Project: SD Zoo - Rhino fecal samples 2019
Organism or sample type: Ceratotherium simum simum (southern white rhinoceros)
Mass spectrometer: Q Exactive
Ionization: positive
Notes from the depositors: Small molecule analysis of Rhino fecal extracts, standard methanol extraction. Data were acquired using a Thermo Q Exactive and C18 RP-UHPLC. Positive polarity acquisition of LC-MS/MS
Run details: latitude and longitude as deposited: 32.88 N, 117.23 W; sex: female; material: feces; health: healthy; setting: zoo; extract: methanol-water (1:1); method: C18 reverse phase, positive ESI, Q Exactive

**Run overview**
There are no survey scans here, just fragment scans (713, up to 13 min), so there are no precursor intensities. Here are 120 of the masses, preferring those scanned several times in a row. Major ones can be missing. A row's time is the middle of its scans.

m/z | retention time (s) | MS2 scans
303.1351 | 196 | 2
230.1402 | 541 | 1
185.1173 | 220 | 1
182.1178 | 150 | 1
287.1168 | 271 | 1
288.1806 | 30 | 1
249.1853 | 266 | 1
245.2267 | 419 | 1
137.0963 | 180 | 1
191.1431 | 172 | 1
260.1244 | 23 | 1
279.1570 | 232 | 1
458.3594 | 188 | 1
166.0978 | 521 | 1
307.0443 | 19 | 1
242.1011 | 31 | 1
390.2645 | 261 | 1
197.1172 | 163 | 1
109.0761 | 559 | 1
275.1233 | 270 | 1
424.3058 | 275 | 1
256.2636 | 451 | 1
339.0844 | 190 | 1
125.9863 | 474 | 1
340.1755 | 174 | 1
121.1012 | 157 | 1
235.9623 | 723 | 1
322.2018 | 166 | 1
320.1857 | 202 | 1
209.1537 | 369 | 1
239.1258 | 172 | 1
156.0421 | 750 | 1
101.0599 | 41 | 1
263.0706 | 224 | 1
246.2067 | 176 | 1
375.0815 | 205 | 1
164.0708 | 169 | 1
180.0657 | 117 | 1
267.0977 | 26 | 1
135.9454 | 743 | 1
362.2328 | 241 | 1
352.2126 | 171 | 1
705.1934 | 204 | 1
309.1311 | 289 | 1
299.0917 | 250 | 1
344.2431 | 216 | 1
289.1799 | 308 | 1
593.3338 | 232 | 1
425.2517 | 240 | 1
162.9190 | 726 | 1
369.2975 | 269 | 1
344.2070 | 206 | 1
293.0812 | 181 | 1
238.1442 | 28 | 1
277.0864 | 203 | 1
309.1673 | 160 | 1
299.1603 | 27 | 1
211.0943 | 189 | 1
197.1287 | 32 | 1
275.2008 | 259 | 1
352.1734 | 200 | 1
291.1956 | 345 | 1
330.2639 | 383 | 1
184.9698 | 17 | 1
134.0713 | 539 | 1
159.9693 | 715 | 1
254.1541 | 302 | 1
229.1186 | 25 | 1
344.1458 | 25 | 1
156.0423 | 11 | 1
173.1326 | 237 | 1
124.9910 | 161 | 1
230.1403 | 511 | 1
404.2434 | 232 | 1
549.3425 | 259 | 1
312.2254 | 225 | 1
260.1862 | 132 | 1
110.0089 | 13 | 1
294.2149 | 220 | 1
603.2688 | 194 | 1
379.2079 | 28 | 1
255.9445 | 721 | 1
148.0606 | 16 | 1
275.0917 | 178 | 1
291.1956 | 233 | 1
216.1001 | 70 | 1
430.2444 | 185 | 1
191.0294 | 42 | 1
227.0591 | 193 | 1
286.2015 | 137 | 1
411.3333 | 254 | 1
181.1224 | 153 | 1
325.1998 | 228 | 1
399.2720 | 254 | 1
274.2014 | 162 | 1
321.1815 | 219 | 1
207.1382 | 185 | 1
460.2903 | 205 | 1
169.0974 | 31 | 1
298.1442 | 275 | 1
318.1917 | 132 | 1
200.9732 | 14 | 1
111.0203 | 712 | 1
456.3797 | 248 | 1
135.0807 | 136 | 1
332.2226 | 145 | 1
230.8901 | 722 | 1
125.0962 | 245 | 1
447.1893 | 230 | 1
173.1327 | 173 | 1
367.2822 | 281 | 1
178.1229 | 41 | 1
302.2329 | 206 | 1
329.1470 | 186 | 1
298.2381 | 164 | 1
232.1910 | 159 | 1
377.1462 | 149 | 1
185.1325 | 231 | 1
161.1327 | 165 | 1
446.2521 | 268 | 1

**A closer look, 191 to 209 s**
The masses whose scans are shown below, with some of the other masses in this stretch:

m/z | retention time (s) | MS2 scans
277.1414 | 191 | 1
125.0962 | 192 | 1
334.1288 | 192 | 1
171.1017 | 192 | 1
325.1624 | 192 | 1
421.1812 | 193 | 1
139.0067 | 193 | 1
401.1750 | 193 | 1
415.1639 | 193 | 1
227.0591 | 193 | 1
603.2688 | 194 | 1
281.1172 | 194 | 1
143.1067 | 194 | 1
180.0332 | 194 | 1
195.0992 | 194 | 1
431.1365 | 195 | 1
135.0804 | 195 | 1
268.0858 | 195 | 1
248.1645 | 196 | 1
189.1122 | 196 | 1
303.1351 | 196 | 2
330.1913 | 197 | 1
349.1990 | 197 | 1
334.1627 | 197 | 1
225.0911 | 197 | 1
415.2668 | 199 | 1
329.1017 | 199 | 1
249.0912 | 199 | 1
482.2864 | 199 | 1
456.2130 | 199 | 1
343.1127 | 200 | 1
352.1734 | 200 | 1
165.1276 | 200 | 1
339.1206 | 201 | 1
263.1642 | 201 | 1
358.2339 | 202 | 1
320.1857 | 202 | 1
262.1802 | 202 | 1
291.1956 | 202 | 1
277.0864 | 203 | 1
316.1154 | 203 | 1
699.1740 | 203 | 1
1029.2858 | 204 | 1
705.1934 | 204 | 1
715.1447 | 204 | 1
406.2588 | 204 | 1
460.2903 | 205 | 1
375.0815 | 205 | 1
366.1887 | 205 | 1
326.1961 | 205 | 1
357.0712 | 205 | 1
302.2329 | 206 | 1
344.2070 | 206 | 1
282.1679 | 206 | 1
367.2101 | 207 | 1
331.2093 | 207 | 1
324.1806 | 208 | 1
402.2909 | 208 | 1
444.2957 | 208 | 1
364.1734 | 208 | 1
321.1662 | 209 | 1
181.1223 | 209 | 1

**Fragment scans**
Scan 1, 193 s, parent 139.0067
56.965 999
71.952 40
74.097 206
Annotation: Reads as inorganic or metal-containing ion.

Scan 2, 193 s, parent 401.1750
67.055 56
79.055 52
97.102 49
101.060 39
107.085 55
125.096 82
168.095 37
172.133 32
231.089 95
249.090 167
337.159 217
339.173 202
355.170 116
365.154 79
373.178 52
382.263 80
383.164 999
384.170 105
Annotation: Mass differences fit H2O to 383.164, CH2O2 to 355.170, CH2O2 + H2O to 337.159. Small ions: 125.096 C8H13O+, 107.085 C8H11+, 79.055 C6H7+, 67.055 C5H7+.

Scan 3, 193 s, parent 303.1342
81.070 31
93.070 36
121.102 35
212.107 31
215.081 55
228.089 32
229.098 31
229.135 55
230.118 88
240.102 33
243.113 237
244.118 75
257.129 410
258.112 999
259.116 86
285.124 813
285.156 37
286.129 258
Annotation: Ion C16H19N2O4+, likely [M+H]+ of C16H18N2O4; structure open.
Fragment ions: 215.081 = C12H11N2O2+ loss of C4H8O2; 230.118 = C14H16NO2+ loss of C2H3NO2; 243.113 = C14H15N2O2+ loss of C2H4O2; 257.129 = C15H17N2O2+ loss of CH2O2; 285.124 = C16H17N2O3+ loss of H2O
Ranked candidates for C16H18N2O4 [M+H]+: C=CC1=C(C)C(=O)NC1=CC1=C(C)C(CCC(=O)O)C(=O)N1, p=0.08; C=CC1=C(C)C(=CC2=C(C)C(CCC(=O)O)C(=O)N2)NC1=O, p=0.08; other, p=0.84

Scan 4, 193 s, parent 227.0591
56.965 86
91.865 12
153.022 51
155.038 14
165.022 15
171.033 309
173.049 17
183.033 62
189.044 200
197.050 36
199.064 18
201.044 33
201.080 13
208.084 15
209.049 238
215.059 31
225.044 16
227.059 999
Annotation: Reads as metal adduct ion.

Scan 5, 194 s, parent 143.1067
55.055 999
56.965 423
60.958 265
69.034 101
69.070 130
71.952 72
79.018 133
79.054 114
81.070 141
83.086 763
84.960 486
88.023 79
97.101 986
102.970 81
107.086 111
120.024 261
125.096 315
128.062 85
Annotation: Ion C8H15O2+, likely [M+H]+ of C8H14O2; structure open.
Fragment ions: 55.055 = C4H7+ loss of C4H8O2; 69.034 = C4H5O+ loss of C4H10O; 69.070 = C5H9+ loss of C3H6O2; 79.054 = C6H7+; 81.070 = C6H9+ loss of C2H6O2; 83.086 = C6H11+ loss of C2H4O2; 97.101 = C7H13+ loss of CH2O2; 107.086 = C8H11+ loss of 2 H2O; 125.096 = C8H13O+ loss of H2O
Ranked candidates for C8H14O2 [M+H]+: CCCC1CCCC(=O)O1, p=0.22; gamma-Octanolactone, CCCCC1CCC(=O)O1, p=0.08; 4,7-dimethyloxepan-2-one, CC1CCC(C)OC(=O)C1, p=0.03; other, p=0.67

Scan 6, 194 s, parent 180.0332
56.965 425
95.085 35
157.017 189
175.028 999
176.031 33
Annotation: Reads as calcium adduct ion (CaC7H10NO2+).

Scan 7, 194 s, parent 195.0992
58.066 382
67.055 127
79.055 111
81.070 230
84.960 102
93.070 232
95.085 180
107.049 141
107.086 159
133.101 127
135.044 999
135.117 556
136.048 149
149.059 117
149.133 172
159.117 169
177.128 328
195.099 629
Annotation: Best ion formula, uncertain: C9H16NaO3+. The call may need more than this one scan.

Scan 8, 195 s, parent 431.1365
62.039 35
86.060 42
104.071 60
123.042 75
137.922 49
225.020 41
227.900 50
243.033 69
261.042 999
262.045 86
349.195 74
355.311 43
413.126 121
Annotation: Mass differences fit H2O to 413.126. Small ions: 104.071 C4H10NO2+. Tentative formulas, best first: C18H24N4NaO5S+, score 0.10.

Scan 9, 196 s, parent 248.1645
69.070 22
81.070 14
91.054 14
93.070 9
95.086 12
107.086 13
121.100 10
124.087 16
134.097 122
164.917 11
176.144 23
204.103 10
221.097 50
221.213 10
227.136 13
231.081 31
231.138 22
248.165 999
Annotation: The ion is C15H22NO2+.
Fragment ions: 69.070 = C5H9+ loss of C10H13NO2; 81.070 = C6H9+ loss of C9H13NO2; 91.054 = C7H7+ loss of C8H15NO2; 93.070 = C7H9+ loss of C8H13NO2; 95.086 = C7H11+ loss of C8H11NO2; 107.086 = C8H11+ loss of C7H11NO2; 134.097 = C9H12N+ loss of C6H10O2; 176.144 = C12H18N+ loss of C3H4O2; 204.103 = C12H14NO2+ loss of C3H8; 231.138 = C15H19O2+ loss of NH3; 248.165 = precursor

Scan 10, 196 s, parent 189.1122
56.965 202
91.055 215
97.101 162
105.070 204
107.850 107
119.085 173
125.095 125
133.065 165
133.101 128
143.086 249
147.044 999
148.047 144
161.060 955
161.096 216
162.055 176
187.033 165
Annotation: The ion is C9H17O4+. A better scan would help confirm this.

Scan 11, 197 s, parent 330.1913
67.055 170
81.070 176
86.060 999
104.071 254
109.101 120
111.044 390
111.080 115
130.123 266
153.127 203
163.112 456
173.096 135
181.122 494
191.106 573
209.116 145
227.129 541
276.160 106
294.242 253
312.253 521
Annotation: Ion C16H28NO6+, likely [M+H]+ of C16H27NO6; structure open. Class: Carboxylic acids and derivatives.
Fragment ions: 67.055 = C5H7+; 81.070 = C6H9+; 86.060 = C4H8NO+; 104.071 = C4H10NO2+; 109.101 = C8H13+; 111.044 = C6H7O2+; 111.080 = C7H11O+; 130.123 = C7H16NO+; 153.127 = C10H17O+ loss of C6H11NO5; 163.112 = C11H15O+ loss of C5H13NO5; 173.096 = C12H13O+; 181.122 = C11H17O2+ loss of C5H11NO4; 227.129 = C12H19O4+ loss of C4H9NO2; 276.160 = C16H22NO3+ loss of 3 H2O

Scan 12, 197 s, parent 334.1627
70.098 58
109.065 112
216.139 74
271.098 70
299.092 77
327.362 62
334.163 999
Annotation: Best ion formula, uncertain: C16H25NNaO5+. Another ion of the same compound would help confirm this.

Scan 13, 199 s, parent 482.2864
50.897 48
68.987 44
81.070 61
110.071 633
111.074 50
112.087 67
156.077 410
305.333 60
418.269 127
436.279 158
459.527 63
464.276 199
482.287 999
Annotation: Ion C24H40N3O7+, likely [M+H]+ of C24H39N3O7; structure open.
Fragment ions: 81.070 = C6H9+; 110.071 = C5H8N3+; 112.087 = C5H10N3+; 156.077 = C6H10N3O2+; 464.276 = C24H38N3O6+ loss of H2O; 482.287 = precursor

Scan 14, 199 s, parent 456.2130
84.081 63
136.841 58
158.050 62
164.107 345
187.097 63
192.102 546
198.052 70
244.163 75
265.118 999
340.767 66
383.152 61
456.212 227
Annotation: The ion is C24H30N3O6+.
Fragment ions: 84.081 = C5H10N+; 164.107 = C10H14NO+; 187.097 = C9H15O4+; 192.102 = C11H14NO2+; 265.118 = C13H17N2O4+ loss of C11H13NO2; 456.212 = precursor

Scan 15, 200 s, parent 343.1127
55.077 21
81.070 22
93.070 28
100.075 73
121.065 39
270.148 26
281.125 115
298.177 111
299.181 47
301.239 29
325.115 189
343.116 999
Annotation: Small ions: 121.065 C8H9O+, 100.075 C5H10NO+, 93.070 C7H9+, 81.070 C6H9+.

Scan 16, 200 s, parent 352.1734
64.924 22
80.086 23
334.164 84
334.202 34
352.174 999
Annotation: Appears at about the same time as scan 11, and the two masses fit one molecule, C16H27NO6, as [M+H]+ there and [M+Na]+ here. That would make the ion C16H27NNaO6+.
Fragment ions: 334.164 = C16H25NNaO5+ loss of H2O; 352.174 = precursor

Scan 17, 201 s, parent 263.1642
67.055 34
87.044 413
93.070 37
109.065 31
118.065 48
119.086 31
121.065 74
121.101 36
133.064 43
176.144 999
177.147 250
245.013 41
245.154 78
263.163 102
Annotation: The ion is C16H23O3+. A better scan would help confirm this.

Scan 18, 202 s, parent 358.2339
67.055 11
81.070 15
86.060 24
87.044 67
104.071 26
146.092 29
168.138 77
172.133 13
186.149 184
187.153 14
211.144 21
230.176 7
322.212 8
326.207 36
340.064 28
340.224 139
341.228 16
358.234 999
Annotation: Best ion formula, uncertain: C17H32N3O5+. A better scan would help confirm this.
Fragment ions: 67.055 = C5H7+; 81.070 = C6H9+; 86.060 = C4H8NO+; 87.044 = C4H7O2+; 104.071 = C4H10NO2+; 146.092 = C5H12N3O2+; 168.138 = C10H18NO+ loss of C7H14N2O4; 172.133 = C9H18NO2+ loss of C8H14N2O3; 186.149 = C10H20NO2+ loss of C7H12N2O3; 211.144 = C11H19N2O2+ loss of C6H13NO3; 326.207 = C16H28N3O4+ loss of CH4O; 340.224 = C17H30N3O4+ loss of H2O; 358.234 = precursor

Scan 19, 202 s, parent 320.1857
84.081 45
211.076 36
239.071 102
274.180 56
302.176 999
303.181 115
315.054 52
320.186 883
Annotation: Ion C18H26NO4+, likely [M+H]+ of C18H25NO4; structure open.
Fragment ions: 84.081 = C5H10N+; 274.180 = C17H24NO2+ loss of CH2O2; 302.176 = C18H24NO3+ loss of H2O; 320.186 = precursor

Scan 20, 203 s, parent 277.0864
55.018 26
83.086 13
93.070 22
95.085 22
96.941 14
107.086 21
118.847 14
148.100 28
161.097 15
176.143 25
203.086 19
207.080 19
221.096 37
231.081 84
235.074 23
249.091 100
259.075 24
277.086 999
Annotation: Ion C18H13O3+, likely [M+H]+ of C18H12O3; structure open.
Fragment ions: 55.018 = C3H3O+; 203.086 = C16H11+ loss of C2H2O3; 207.080 = C15H11O+ loss of C3H2O2; 221.096 = C16H13O+ loss of C2O2; 231.081 = C17H11O+ loss of CH2O2; 249.091 = C17H13O2+ loss of CO; 277.086 = precursor
Ranked candidates for C18H12O3 [M+H]+: Tanshinone I, Cc1coc2c1C(=O)C(=O)c1c-2ccc2c(C)cccc12, p=0.18; 6-hydroxy-7,8-dihydrobenzo[g]phenanthrene-1,4-dione, O=C1C=CC(=O)c2c1cc(O)c1c2-c2ccccc2CC1, p=0.04; other, p=0.78

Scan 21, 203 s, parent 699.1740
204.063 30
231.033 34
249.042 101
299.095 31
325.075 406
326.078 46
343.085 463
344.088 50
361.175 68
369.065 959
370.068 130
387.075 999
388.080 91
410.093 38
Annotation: C23H35ClF3N4O15+ fits the precursor's mass; [M+H]+ of C23H34ClF3N4O15. Structure not assigned.

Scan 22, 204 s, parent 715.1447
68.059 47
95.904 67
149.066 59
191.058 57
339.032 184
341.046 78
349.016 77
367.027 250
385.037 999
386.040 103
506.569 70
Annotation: Tentative formulas, best first: C26H32N2NaO20+, score 0.17; C21H36N2O23P+, score 0.12.

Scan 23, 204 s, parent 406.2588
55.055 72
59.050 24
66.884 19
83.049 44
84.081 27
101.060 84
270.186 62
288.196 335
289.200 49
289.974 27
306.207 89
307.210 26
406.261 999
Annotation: Ion C23H36NO5+, likely [M+H]+ of C23H35NO5; structure open.
Fragment ions: 55.055 = C4H7+; 59.050 = C3H7O+; 83.049 = C5H7O+; 84.081 = C5H10N+; 101.060 = C5H9O2+; 270.186 = C18H24NO+ loss of C5H12O4; 288.196 = C18H26NO2+ loss of C5H10O3; 306.207 = C18H28NO3+ loss of C5H8O2; 406.261 = precursor

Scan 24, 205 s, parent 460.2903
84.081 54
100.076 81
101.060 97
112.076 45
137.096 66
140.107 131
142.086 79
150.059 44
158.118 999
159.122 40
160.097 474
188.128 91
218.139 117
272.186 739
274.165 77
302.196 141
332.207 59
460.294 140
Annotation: Best ion formula, uncertain: C23H42NO8+.
Fragment ions: 84.081 = C5H10N+; 100.076 = C5H10NO+; 101.060 = C5H9O2+; 112.076 = C6H10NO+; 137.096 = C9H13O+; 140.107 = C8H14NO+; 142.086 = C7H12NO2+; 158.118 = C8H16NO2+; 160.097 = C7H14NO3+; 188.128 = C9H18NO3+; 218.139 = C10H20NO4+; 272.186 = C14H26NO4+ loss of C9H16O4; 274.165 = C13H24NO5+ loss of C10H18O3; 302.196 = C15H28NO5+ loss of C8H14O3; 332.207 = C16H30NO6+ loss of C7H12O2; 460.294 = precursor

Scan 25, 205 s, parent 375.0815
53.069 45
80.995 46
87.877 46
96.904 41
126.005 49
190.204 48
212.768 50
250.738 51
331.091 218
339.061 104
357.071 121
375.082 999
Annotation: Mass differences fit H2O to 357.071, 2 H2O to 339.061, CO2 to 331.091.

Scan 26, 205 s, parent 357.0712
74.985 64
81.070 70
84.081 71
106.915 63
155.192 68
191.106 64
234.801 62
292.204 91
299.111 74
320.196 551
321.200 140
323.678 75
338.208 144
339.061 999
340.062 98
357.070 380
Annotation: Mass differences fit H2O to 339.061. Small ions: 84.081 C5H10N+, 81.070 C6H9+.

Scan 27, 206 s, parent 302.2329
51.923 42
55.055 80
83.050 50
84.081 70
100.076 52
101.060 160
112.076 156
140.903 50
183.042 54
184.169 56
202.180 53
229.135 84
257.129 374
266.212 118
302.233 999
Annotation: Ion C16H32NO4+, likely [M+H]+ of C16H31NO4; structure open. Class: Fatty Acyls.
Fragment ions: 55.055 = C4H7+; 83.050 = C5H7O+; 84.081 = C5H10N+; 100.076 = C5H10NO+; 101.060 = C5H9O2+; 112.076 = C6H10NO+ loss of C10H22O3; 184.169 = C11H22NO+ loss of C5H10O3; 202.180 = C11H24NO2+ loss of C5H8O2; 266.212 = C16H28NO2+ loss of 2 H2O; 302.233 = precursor
Ranked candidates for C16H31NO4 [M+H]+: O=C(O)CCCCCCCCCCNCCCCC(=O)O (in silico), p=0.12; 5-[4-carboxybutyl(4-methylpentyl)amino]pentanoic acid, CC(C)CCCN(CCCCC(=O)O)CCCCC(=O)O, p=0.03; other, p=0.85

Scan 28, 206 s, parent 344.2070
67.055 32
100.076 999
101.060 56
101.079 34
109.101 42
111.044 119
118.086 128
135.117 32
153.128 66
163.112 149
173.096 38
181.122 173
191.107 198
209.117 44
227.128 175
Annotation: Ion C17H30NO6+, likely [M+H]+ of C17H29NO6; structure open.
Fragment ions: 100.076 = C5H10NO+; 101.060 = C5H9O2+; 109.101 = C8H13+; 111.044 = C6H7O2+; 118.086 = C5H12NO2+; 153.128 = C10H17O+ loss of C7H13NO5; 163.112 = C11H15O+ loss of C6H15NO5; 181.122 = C11H17O2+ loss of C6H13NO4; 209.117 = C12H17O3+ loss of C5H13NO3; 227.128 = C12H19O4+ loss of C5H11NO2

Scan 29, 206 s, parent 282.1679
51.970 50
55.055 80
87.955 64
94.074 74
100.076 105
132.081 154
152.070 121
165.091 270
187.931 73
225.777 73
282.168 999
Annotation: Best ion formula, uncertain: C13H25NNaO4+. Another ion of the same compound would help confirm this.
Fragment ions: 55.055 = C4H7+; 100.076 = C5H10NO+ loss of C8H15NaO3; 132.081 = C9H10N+; 152.070 = C8H10NO2+; 165.091 = C10H13O2+; 282.168 = precursor

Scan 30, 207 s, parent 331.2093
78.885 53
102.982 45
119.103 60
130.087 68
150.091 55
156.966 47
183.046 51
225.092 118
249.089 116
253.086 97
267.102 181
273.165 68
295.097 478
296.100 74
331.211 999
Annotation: The ion is C15H32NaO6+. Another ion of the same compound would help confirm this.

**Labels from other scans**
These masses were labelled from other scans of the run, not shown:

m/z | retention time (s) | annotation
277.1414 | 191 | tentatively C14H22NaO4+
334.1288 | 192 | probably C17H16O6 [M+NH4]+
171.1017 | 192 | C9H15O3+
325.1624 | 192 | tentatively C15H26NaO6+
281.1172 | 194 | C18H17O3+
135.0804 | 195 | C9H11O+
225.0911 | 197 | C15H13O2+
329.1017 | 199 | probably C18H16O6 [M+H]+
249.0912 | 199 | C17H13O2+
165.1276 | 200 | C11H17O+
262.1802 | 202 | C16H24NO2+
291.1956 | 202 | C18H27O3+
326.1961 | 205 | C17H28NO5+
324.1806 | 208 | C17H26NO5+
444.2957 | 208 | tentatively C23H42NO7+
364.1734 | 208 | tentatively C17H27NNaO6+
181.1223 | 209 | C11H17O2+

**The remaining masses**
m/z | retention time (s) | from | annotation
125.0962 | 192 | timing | probably [M+H-H2O]+ of the molecule that gives 143.1067 (C8H14O2)
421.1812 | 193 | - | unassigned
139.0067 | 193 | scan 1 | probably an inorganic or metal-containing ion
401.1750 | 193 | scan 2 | unassigned
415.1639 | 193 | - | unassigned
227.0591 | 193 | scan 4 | probably a metal adduct ion
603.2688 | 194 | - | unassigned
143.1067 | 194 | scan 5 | probably C8H14O2 [M+H]+
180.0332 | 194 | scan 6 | probably a calcium adduct ion
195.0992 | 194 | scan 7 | tentatively C9H16NaO3+
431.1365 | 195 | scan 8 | unassigned
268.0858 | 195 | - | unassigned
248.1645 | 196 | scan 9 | C15H22NO2+
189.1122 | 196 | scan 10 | probably C9H17O4+
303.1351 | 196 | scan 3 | probably C16H18N2O4 [M+H]+
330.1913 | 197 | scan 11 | probably C16H27NO6 [M+H]+
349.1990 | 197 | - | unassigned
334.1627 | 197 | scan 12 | tentatively C16H25NNaO5+
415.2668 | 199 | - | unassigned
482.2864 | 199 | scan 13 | probably C24H39N3O7 [M+H]+
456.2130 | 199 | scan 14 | C24H30N3O6+
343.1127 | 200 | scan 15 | unassigned
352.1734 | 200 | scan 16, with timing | probably [M+Na]+ of the molecule that gives 330.1913 (C16H27NO6)
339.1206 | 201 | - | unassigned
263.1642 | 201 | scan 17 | probably C16H23O3+
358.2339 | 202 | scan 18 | tentatively C17H32N3O5+
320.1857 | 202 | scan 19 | probably C18H25NO4 [M+H]+
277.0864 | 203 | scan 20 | probably C18H12O3 [M+H]+
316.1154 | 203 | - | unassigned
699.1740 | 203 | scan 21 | probably C23H34ClF3N4O15 [M+H]+
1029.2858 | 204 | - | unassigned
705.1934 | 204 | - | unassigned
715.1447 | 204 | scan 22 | unassigned
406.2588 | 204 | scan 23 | probably C23H35NO5 [M+H]+
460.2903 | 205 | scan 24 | tentatively C23H42NO8+
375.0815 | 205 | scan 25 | unassigned
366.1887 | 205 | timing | probably [M+Na]+ of the molecule that gives 344.2070 (C17H29NO6)
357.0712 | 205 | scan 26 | unassigned
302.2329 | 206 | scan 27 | probably C16H31NO4 [M+H]+
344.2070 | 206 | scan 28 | probably C17H29NO6 [M+H]+
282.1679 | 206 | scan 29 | tentatively C13H25NNaO4+
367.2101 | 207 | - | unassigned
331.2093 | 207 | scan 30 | probably C15H32NaO6+
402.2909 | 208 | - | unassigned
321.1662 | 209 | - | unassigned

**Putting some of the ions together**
- At 194 s, 2 masses probably come from one molecule, C8H14O2: 143.1067 [M+H]+ and 125.0962 [M+H-H2O]+.
- At 197 s, 2 masses probably come from one molecule, C16H27NO6: 330.1913 [M+H]+ and 352.1734 [M+Na]+.
- At 206 s, 2 masses probably come from one molecule, C17H29NO6: 344.2070 [M+H]+ and 366.1887 [M+Na]+.